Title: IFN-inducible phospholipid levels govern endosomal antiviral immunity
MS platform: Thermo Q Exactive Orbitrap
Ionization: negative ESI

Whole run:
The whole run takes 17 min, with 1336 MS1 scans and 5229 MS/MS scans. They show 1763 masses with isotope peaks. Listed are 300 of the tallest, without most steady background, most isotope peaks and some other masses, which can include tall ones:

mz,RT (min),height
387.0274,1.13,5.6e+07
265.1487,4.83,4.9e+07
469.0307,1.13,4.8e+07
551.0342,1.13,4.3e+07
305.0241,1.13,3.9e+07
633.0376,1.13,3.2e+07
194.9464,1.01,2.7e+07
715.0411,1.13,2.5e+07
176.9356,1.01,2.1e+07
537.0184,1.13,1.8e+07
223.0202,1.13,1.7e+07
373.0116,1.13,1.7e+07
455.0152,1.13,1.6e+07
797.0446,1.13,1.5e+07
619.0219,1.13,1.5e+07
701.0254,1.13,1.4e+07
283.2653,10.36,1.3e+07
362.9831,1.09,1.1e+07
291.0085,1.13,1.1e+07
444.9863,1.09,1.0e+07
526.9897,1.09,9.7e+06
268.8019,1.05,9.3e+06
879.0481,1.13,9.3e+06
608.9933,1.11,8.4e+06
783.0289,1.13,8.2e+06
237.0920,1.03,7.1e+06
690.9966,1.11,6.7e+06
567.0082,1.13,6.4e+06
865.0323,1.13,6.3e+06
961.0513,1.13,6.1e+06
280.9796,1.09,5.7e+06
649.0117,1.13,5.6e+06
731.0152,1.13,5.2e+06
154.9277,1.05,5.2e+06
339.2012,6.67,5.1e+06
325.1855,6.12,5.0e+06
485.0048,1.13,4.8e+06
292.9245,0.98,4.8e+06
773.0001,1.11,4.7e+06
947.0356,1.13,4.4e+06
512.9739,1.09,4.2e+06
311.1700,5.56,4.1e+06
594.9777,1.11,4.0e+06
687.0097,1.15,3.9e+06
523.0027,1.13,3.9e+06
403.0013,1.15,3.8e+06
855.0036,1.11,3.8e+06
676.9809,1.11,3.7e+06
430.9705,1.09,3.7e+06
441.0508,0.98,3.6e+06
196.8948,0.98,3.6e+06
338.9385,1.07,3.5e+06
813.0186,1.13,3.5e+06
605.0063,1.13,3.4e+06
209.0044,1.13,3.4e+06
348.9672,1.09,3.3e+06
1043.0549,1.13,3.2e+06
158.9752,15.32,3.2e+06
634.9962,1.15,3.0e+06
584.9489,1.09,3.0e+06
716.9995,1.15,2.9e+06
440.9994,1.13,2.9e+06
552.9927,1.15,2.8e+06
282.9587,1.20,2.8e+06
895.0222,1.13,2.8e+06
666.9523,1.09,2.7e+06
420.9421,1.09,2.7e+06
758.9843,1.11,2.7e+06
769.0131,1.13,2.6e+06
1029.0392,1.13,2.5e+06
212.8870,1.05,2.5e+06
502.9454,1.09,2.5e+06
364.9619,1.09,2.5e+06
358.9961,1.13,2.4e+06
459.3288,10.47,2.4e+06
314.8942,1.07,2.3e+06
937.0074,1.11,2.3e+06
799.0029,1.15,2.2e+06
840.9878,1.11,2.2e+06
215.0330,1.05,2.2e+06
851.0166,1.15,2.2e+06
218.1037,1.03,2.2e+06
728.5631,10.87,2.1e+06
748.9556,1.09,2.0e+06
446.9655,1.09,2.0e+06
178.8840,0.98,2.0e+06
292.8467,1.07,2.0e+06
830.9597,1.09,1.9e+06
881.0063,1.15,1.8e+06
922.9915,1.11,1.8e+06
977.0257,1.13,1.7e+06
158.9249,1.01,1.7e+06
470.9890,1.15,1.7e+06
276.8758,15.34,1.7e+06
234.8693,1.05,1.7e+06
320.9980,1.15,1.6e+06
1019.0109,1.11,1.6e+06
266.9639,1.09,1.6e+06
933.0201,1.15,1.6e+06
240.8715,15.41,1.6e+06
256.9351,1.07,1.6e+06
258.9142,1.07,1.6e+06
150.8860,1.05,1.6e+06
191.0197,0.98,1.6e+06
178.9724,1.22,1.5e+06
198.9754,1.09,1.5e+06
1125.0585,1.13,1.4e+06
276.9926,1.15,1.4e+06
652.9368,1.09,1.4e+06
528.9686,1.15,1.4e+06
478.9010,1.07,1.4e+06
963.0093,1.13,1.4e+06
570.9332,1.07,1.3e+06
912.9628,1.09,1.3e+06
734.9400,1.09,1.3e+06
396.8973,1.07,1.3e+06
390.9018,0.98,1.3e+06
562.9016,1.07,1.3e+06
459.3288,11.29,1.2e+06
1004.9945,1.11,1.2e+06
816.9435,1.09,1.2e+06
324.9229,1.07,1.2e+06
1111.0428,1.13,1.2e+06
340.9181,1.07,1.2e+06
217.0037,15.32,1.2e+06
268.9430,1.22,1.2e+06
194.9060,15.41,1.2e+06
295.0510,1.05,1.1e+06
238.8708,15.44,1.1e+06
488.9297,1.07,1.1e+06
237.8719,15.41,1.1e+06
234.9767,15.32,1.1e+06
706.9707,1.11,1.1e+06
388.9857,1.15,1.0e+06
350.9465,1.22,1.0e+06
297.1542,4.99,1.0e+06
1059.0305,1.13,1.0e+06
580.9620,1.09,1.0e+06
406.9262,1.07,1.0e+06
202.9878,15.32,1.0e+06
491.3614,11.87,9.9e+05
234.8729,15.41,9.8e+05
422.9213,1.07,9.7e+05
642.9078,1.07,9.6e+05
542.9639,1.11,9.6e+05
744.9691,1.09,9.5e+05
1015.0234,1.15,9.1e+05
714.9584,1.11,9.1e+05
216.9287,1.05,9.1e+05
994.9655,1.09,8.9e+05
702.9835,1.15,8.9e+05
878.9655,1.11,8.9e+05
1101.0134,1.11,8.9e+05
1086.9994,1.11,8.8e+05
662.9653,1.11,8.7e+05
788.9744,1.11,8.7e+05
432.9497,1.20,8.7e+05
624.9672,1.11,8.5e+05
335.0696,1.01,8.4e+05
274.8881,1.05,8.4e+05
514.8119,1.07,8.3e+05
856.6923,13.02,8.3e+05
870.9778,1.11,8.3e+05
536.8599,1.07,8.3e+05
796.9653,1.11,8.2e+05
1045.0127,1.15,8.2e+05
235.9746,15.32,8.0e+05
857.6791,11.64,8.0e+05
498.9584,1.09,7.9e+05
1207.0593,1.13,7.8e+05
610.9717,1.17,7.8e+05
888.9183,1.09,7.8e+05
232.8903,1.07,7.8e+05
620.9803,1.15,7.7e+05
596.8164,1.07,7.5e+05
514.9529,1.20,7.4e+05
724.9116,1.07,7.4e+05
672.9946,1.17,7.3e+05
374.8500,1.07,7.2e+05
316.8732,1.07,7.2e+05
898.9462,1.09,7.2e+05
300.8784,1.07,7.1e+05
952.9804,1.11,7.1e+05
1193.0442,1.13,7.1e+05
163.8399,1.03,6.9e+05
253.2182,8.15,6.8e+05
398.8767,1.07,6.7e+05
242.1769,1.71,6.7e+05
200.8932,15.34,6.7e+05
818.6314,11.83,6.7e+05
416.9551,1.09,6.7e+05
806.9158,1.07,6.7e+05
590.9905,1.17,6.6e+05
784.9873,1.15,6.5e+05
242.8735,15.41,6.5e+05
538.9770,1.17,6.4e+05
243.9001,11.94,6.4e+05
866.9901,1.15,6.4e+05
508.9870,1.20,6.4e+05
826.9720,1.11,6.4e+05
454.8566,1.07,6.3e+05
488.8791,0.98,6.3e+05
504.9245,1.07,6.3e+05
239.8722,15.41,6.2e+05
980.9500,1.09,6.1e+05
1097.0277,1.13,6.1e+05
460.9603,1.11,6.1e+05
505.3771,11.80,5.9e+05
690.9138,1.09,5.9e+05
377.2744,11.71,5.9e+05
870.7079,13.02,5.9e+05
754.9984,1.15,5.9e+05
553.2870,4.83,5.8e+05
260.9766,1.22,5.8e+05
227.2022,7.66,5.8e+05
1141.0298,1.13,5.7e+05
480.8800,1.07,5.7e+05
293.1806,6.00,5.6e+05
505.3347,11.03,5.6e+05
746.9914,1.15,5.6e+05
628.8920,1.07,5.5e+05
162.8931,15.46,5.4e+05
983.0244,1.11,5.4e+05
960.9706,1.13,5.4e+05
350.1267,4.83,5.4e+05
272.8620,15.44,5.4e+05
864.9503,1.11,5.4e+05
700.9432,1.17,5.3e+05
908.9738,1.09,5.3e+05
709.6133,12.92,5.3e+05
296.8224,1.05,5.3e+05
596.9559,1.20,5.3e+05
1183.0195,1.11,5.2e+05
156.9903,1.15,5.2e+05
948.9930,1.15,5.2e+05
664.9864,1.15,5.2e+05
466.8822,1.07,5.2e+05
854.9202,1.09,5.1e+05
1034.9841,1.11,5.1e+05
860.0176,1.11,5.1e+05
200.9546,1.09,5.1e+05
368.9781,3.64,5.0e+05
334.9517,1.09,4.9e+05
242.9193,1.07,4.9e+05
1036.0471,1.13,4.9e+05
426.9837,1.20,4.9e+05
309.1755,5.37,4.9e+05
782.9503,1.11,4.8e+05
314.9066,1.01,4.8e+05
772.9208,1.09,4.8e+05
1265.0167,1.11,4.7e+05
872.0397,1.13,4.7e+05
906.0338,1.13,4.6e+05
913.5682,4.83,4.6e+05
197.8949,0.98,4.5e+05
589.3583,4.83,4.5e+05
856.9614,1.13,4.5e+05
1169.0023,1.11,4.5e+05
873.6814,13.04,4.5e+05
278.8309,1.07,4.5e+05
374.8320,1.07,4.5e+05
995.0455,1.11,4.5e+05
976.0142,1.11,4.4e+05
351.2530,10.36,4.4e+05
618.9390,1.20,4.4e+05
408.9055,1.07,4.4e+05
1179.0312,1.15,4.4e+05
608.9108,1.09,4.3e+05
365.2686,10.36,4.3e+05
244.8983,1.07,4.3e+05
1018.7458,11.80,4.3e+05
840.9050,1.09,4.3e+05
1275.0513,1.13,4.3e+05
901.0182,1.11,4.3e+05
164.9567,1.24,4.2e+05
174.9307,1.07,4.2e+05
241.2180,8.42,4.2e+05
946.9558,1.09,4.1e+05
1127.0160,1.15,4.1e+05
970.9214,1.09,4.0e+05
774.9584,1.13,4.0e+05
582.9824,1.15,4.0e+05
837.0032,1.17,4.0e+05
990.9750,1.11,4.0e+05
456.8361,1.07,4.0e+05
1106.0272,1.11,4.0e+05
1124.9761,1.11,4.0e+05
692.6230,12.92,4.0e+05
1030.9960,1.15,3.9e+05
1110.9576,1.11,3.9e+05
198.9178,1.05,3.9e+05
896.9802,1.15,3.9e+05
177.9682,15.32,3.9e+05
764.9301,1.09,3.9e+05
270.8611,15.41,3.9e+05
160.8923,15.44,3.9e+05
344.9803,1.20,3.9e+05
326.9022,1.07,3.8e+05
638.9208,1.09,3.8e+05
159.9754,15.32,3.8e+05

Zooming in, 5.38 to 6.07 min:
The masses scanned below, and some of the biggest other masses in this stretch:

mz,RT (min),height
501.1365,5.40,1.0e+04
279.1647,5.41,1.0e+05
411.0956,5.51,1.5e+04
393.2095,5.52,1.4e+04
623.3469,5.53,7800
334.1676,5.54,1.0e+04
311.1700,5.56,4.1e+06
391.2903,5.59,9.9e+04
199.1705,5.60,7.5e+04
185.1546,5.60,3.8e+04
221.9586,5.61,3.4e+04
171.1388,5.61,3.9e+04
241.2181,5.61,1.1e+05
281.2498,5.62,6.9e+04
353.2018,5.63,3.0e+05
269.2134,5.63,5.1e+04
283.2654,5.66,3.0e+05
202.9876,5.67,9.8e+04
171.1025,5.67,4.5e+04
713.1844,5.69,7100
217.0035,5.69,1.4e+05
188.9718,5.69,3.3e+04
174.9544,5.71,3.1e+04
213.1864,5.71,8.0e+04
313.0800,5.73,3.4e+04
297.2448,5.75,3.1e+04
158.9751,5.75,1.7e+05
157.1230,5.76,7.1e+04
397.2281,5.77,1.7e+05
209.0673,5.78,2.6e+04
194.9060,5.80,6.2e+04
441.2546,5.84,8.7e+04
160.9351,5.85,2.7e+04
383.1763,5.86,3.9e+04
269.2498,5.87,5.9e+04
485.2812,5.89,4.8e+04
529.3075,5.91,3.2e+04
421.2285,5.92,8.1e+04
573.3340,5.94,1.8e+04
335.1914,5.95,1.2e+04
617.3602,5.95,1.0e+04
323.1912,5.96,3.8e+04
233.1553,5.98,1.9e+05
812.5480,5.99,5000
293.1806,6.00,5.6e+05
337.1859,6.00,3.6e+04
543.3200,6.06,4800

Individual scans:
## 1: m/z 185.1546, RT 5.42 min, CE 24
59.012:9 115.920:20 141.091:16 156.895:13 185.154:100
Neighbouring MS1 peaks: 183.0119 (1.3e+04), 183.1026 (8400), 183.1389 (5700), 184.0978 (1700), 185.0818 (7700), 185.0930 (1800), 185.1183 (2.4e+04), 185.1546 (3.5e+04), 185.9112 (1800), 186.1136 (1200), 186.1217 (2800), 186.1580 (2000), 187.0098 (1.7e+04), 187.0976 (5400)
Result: Best ion formula, uncertain: C11H21O2-.

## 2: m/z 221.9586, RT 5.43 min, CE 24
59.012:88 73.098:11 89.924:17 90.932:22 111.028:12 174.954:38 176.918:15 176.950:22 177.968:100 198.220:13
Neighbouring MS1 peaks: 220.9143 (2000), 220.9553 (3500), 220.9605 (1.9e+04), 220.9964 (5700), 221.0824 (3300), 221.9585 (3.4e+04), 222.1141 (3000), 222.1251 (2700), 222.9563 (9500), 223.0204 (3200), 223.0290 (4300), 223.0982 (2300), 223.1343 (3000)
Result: Likely inorganic or metal-containing ion. Confidence 0.80.

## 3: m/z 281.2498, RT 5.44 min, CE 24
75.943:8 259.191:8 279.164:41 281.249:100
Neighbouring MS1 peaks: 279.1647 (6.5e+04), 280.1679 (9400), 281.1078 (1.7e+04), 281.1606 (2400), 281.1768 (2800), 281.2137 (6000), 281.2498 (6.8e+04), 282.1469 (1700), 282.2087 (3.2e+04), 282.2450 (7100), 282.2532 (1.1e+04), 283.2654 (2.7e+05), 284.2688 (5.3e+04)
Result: Best ion formula, uncertain: C18H33O2-. This scan alone may not settle the call.

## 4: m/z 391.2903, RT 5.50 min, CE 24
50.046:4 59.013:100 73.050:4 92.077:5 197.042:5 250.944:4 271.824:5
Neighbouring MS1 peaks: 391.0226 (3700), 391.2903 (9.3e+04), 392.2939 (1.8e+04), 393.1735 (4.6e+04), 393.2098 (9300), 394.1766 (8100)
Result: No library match. Tentative formulas, best first: C21H43O4S- 0.11.

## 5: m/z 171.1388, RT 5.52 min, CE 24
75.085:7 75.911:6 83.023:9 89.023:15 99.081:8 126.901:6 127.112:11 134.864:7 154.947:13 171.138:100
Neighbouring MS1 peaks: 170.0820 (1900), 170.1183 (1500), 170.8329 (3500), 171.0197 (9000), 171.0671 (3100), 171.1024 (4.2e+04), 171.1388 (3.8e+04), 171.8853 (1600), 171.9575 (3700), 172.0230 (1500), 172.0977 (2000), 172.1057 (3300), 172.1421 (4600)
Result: Best ion formula, uncertain: C10H19O2-. This scan alone may not settle the call. The spectrum may be mixed.

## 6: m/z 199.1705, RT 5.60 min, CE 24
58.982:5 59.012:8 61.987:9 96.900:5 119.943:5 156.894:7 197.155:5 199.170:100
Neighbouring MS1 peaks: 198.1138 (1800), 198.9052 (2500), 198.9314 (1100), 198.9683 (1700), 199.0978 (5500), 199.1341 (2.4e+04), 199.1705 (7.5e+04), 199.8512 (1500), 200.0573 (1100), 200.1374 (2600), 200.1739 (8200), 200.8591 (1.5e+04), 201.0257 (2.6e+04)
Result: Best ion formula, uncertain: C12H23O2-.

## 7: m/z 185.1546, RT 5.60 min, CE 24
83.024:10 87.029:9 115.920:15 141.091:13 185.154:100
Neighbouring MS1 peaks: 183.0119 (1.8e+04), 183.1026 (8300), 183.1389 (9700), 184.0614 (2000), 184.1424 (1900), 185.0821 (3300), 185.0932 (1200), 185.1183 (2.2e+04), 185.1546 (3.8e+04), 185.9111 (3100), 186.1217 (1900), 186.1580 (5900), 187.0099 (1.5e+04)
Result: Best ion formula, uncertain: C11H21O2-.

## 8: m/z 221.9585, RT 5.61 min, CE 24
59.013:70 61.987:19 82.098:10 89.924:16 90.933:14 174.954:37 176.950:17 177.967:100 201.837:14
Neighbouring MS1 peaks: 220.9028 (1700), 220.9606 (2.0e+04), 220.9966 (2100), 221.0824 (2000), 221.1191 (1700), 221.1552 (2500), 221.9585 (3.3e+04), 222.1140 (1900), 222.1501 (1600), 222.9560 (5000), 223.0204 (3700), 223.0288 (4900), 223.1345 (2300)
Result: Likely inorganic or metal-containing ion. Confidence 0.80.

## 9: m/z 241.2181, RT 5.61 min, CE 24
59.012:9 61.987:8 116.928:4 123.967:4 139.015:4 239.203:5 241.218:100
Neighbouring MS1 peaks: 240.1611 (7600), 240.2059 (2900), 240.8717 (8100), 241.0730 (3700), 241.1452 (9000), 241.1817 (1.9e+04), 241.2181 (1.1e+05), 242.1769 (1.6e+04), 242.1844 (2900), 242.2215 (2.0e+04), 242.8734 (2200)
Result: Best ion formula, uncertain: C15H29O2-.

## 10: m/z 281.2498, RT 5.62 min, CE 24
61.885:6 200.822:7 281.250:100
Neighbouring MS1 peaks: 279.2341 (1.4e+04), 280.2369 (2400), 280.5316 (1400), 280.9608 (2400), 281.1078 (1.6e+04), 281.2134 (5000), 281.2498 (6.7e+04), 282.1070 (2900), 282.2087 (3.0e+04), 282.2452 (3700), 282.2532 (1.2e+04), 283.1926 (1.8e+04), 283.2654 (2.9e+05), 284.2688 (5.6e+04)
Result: Best ion formula, uncertain: C18H33O2-. This scan alone may not settle the call.

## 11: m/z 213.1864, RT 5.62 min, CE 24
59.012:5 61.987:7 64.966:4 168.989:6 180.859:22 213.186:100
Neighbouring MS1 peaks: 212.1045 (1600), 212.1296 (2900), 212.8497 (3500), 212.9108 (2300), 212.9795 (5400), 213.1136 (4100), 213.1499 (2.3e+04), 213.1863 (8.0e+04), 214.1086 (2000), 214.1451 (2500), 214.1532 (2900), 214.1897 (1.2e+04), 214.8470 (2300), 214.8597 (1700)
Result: Best ion formula, uncertain: C13H25O2-.

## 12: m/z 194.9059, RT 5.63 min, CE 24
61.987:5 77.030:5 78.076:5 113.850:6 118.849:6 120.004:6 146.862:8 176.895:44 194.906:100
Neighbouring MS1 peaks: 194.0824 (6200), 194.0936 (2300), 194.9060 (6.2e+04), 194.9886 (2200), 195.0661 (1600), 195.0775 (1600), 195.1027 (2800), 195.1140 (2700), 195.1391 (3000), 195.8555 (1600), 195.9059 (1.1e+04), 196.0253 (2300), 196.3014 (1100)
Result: Likely inorganic or metal-containing ion. Confidence 0.80.

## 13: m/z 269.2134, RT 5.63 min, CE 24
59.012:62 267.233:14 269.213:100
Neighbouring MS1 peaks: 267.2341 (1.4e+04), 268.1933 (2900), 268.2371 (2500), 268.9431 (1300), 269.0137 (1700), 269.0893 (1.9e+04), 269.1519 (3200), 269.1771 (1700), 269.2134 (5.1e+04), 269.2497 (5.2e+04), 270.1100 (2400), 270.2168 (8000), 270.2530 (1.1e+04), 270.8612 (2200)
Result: Best ion formula, uncertain: C16H29O3-. Confidence 0.53. The spectrum may be mixed.
Peak assignments: 269.213: C16H29O3- precursor; 59.012: C2H3O2-

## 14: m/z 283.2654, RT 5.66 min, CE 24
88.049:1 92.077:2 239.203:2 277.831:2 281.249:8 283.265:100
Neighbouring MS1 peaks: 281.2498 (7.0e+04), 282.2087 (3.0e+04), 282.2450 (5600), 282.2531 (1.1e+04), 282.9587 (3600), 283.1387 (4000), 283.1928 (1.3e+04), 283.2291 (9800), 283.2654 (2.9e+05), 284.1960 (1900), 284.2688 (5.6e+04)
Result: Composition C18H35O2-; not identified further.

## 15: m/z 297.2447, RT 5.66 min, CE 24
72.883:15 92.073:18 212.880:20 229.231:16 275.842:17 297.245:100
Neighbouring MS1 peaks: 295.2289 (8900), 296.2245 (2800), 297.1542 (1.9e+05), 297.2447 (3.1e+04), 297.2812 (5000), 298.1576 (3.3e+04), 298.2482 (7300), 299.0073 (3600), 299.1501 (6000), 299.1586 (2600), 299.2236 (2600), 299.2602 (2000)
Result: Composition C18H33O3-; not identified further. This scan alone may not settle the call. The spectrum may be mixed.

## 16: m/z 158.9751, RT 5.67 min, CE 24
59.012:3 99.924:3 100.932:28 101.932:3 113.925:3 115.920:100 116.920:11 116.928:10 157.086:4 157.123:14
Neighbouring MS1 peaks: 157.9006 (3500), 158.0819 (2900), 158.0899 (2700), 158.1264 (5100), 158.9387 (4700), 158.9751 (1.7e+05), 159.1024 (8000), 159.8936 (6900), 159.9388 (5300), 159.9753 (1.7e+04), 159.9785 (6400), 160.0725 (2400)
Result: Likely inorganic or metal-containing ion. Confidence 0.80.

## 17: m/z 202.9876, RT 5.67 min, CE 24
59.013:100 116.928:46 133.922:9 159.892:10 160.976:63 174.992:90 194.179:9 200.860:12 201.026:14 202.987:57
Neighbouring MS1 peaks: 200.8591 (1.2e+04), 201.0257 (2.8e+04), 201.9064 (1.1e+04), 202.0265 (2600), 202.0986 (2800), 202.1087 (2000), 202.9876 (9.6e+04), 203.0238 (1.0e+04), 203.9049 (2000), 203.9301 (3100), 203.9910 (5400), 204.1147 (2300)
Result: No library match. No formula scored well. Neutral losses: CO to 174.992, C2H2O to 160.976.

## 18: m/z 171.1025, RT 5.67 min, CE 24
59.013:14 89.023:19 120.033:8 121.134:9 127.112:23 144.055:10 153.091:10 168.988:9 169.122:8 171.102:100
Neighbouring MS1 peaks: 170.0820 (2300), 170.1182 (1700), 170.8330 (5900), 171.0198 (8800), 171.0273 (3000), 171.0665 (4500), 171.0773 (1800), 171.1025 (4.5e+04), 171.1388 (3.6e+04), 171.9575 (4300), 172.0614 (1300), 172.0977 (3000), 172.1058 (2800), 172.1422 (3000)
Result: Best ion formula, uncertain: C9H15O3-. This spectrum alone may not be enough to confirm it. Confidence 0.71. The spectrum may be mixed.
Peak assignments: 171.102: C9H15O3- precursor; 153.091: C9H13O2- (loss of H2O); 127.112: C8H15O- (loss of CO2); 89.023: C3H5O3- (loss of C6H10); 59.013: C2H3O2-

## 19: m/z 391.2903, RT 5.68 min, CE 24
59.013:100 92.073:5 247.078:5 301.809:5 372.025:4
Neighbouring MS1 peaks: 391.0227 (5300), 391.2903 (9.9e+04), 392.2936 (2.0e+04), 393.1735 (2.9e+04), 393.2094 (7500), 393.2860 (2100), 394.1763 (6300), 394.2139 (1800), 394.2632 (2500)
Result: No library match. Tentative formulas, best first: C21H43O4S- 0.13.

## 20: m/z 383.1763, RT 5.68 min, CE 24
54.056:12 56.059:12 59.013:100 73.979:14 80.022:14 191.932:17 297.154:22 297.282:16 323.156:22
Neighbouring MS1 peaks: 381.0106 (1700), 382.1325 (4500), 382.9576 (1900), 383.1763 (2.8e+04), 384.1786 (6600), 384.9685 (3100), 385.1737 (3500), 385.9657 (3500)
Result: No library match. No formula scored well. Neutral losses: C2H4O2 to 323.156.

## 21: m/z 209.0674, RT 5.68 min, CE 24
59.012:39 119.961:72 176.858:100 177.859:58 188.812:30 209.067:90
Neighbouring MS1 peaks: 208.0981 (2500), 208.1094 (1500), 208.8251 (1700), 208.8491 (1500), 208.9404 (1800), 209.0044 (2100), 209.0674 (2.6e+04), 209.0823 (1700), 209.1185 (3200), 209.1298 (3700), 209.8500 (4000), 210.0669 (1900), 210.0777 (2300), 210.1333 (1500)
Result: Likely inorganic or metal-containing ion. This scan alone may not settle the call. Confidence 0.78.

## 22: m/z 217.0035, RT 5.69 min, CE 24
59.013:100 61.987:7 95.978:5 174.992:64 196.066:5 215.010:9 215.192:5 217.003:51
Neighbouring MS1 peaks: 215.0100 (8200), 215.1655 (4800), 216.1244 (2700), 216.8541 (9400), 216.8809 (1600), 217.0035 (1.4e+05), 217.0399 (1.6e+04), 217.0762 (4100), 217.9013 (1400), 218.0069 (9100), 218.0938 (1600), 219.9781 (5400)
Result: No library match. Tentative formulas, best first: C5H5N4O4S- 0.62; C4H11O6P2- 0.34. If right, neutral C5H6N4O4S, [M-H]-. Neutral losses: C2H2O to 174.992.

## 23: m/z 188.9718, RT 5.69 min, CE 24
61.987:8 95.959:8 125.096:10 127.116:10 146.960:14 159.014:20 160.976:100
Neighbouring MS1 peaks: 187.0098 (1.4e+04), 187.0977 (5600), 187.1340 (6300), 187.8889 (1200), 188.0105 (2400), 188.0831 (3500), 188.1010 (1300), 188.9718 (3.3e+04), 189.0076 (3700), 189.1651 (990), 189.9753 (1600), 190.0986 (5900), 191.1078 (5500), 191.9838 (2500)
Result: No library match. No formula scored well. Neutral losses: CO to 160.976, C2H2O to 146.960.

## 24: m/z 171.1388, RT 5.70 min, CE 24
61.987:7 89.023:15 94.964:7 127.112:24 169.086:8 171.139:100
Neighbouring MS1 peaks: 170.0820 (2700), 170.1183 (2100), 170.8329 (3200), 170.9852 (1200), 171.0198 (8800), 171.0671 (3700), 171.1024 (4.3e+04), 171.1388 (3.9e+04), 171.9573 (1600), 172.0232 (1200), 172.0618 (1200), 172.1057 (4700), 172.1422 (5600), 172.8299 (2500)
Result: Best ion formula, uncertain: C10H19O2-. This scan alone may not settle the call. The spectrum may be mixed.

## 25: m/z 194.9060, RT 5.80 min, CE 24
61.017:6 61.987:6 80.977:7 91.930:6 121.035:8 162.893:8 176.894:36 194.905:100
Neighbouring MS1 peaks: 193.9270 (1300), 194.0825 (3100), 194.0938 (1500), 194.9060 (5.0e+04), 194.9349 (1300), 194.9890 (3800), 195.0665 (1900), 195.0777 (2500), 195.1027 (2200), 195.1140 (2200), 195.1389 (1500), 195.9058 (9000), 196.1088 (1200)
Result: Likely inorganic or metal-containing ion. Confidence 0.65.

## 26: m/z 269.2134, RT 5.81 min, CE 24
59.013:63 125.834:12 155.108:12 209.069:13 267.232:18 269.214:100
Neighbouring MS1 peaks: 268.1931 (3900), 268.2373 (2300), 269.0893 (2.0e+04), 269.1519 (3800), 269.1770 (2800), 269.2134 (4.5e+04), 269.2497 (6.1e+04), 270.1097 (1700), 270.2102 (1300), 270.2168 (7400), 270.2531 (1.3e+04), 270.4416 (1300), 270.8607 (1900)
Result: Best ion formula, uncertain: C16H29O3-. This scan alone may not settle the call. Confidence 0.80. The spectrum may be mixed.
Peak assignments: 269.214: C16H29O3- precursor; 155.108: C9H15O2-; 59.013: C2H3O2-

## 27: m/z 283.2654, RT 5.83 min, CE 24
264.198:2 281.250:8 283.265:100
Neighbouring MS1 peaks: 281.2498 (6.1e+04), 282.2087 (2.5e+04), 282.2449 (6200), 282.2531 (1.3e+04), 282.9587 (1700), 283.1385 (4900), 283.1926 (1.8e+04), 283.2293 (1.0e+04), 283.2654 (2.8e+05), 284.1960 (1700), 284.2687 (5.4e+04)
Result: C18H35O2-; most likely C18H36O2 as [M-H]-. No structure assigned.

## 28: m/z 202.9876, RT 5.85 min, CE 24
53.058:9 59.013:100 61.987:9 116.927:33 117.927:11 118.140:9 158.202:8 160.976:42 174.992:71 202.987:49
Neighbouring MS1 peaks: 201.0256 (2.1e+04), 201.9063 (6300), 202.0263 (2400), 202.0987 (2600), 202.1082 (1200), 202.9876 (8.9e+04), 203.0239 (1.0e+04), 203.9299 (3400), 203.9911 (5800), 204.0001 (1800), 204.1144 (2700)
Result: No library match. Tentative formulas, best first: C5H4N2O5P- 0.18. Neutral losses: CO to 174.992, C2H2O to 160.976.

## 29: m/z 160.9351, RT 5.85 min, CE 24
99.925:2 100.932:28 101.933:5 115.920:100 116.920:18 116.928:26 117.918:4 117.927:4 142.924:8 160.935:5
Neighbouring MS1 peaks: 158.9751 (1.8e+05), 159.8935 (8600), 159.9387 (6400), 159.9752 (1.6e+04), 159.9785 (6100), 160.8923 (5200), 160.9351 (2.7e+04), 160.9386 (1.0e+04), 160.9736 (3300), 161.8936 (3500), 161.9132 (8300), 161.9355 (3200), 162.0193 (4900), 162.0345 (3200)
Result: Likely inorganic or metal-containing ion. Confidence 0.80.

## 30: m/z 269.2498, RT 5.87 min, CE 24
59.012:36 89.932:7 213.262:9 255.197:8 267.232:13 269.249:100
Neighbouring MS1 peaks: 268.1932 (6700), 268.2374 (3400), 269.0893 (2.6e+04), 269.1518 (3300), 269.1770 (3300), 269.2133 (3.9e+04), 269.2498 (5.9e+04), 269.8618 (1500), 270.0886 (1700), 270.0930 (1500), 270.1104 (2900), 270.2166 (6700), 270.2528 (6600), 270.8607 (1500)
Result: Composition C17H33O2-; not identified further. This scan alone may not settle the call. The spectrum may be mixed.

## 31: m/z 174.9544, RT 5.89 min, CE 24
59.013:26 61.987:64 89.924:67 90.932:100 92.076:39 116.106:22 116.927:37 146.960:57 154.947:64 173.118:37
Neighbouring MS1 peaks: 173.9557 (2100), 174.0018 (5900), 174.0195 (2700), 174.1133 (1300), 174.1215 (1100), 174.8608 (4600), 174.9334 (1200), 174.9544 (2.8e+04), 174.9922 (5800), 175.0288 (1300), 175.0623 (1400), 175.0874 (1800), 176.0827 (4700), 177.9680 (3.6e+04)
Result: Likely inorganic or metal-containing ion. Confidence 0.80.

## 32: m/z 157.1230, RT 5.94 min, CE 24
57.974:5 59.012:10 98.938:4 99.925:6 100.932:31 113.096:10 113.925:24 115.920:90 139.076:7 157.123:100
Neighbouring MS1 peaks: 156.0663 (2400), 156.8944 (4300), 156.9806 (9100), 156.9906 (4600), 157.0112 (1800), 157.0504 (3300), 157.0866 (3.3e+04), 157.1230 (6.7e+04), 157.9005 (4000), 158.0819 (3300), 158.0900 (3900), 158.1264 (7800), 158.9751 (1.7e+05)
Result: Best ion formula, uncertain: C9H17O2-. Some main peaks are unassigned, so the spectrum may be mixed.

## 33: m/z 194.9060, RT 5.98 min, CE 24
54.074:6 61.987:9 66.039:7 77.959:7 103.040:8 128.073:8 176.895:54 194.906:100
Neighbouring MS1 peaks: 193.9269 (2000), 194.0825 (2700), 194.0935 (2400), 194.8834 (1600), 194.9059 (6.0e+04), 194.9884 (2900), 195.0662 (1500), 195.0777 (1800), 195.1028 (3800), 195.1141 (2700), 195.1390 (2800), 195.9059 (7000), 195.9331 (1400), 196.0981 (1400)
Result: Likely inorganic or metal-containing ion. This scan alone may not settle the call. Confidence 0.78.

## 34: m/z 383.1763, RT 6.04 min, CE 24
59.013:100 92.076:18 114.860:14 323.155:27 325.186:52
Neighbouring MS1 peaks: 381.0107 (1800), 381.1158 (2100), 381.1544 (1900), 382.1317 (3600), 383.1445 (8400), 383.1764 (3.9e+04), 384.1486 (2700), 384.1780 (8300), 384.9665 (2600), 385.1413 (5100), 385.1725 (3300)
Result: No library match. Tentative formulas, best first: C22H24FN2O3- 0.16. Neutral losses: C2H4O2 to 323.155.

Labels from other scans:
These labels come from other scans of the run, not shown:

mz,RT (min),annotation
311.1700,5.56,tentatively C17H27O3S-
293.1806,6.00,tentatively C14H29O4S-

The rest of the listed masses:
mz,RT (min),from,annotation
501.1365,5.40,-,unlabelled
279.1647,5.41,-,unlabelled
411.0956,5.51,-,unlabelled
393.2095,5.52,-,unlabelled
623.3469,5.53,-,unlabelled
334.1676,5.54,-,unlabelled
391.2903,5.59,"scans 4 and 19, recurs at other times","unlabelled (perhaps background, or a peak's tail)"
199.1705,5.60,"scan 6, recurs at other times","tentatively C12H23O2- (perhaps background, or a peak's tail)"
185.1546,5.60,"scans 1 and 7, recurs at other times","tentatively C11H21O2- (perhaps background, or a peak's tail)"
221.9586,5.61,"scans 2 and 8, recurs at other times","probably an inorganic or metal-containing ion (perhaps background, or a peak's tail)"
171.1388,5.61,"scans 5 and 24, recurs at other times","tentatively C10H19O2- (the spectrum may be mixed) (perhaps background, or a peak's tail)"
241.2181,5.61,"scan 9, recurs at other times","tentatively C15H29O2- (perhaps background, or a peak's tail)"
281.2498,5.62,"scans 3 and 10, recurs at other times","tentatively C18H33O2- (perhaps background, or a peak's tail)"
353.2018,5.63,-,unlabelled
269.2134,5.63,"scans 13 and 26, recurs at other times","tentatively C16H29O3- (the spectrum may be mixed) (perhaps background, or a peak's tail)"
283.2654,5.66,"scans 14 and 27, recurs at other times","probably C18H36O2 [M-H]- (perhaps background, or a peak's tail)"
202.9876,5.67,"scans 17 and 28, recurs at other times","unlabelled (perhaps background, or a peak's tail)"
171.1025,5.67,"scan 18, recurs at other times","tentatively C9H15O3- (the spectrum may be mixed) (perhaps background, or a peak's tail)"
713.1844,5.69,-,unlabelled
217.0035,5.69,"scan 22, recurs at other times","unlabelled (perhaps background, or a peak's tail)"
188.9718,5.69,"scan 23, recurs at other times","unlabelled (perhaps background, or a peak's tail)"
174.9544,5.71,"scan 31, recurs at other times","probably an inorganic or metal-containing ion (perhaps background, or a peak's tail)"
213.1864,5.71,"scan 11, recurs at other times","tentatively C13H25O2- (perhaps background, or a peak's tail)"
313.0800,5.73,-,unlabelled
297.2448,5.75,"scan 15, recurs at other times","probably C18H33O3- (the spectrum may be mixed) (perhaps background, or a peak's tail)"
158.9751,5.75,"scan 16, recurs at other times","probably an inorganic or metal-containing ion (perhaps background, or a peak's tail)"
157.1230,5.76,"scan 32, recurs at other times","tentatively C9H17O2- (the spectrum may be mixed) (perhaps background, or a peak's tail)"
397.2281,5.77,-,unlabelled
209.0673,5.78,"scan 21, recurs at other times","probably an inorganic or metal-containing ion (perhaps background, or a peak's tail)"
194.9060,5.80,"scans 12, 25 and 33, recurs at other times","probably an inorganic or metal-containing ion (perhaps background, or a peak's tail)"
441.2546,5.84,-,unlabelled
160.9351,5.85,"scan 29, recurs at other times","probably an inorganic or metal-containing ion (perhaps background, or a peak's tail)"
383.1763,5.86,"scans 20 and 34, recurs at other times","unlabelled (perhaps background, or a peak's tail)"
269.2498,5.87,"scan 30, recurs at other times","probably C17H33O2- (the spectrum may be mixed) (perhaps background, or a peak's tail)"
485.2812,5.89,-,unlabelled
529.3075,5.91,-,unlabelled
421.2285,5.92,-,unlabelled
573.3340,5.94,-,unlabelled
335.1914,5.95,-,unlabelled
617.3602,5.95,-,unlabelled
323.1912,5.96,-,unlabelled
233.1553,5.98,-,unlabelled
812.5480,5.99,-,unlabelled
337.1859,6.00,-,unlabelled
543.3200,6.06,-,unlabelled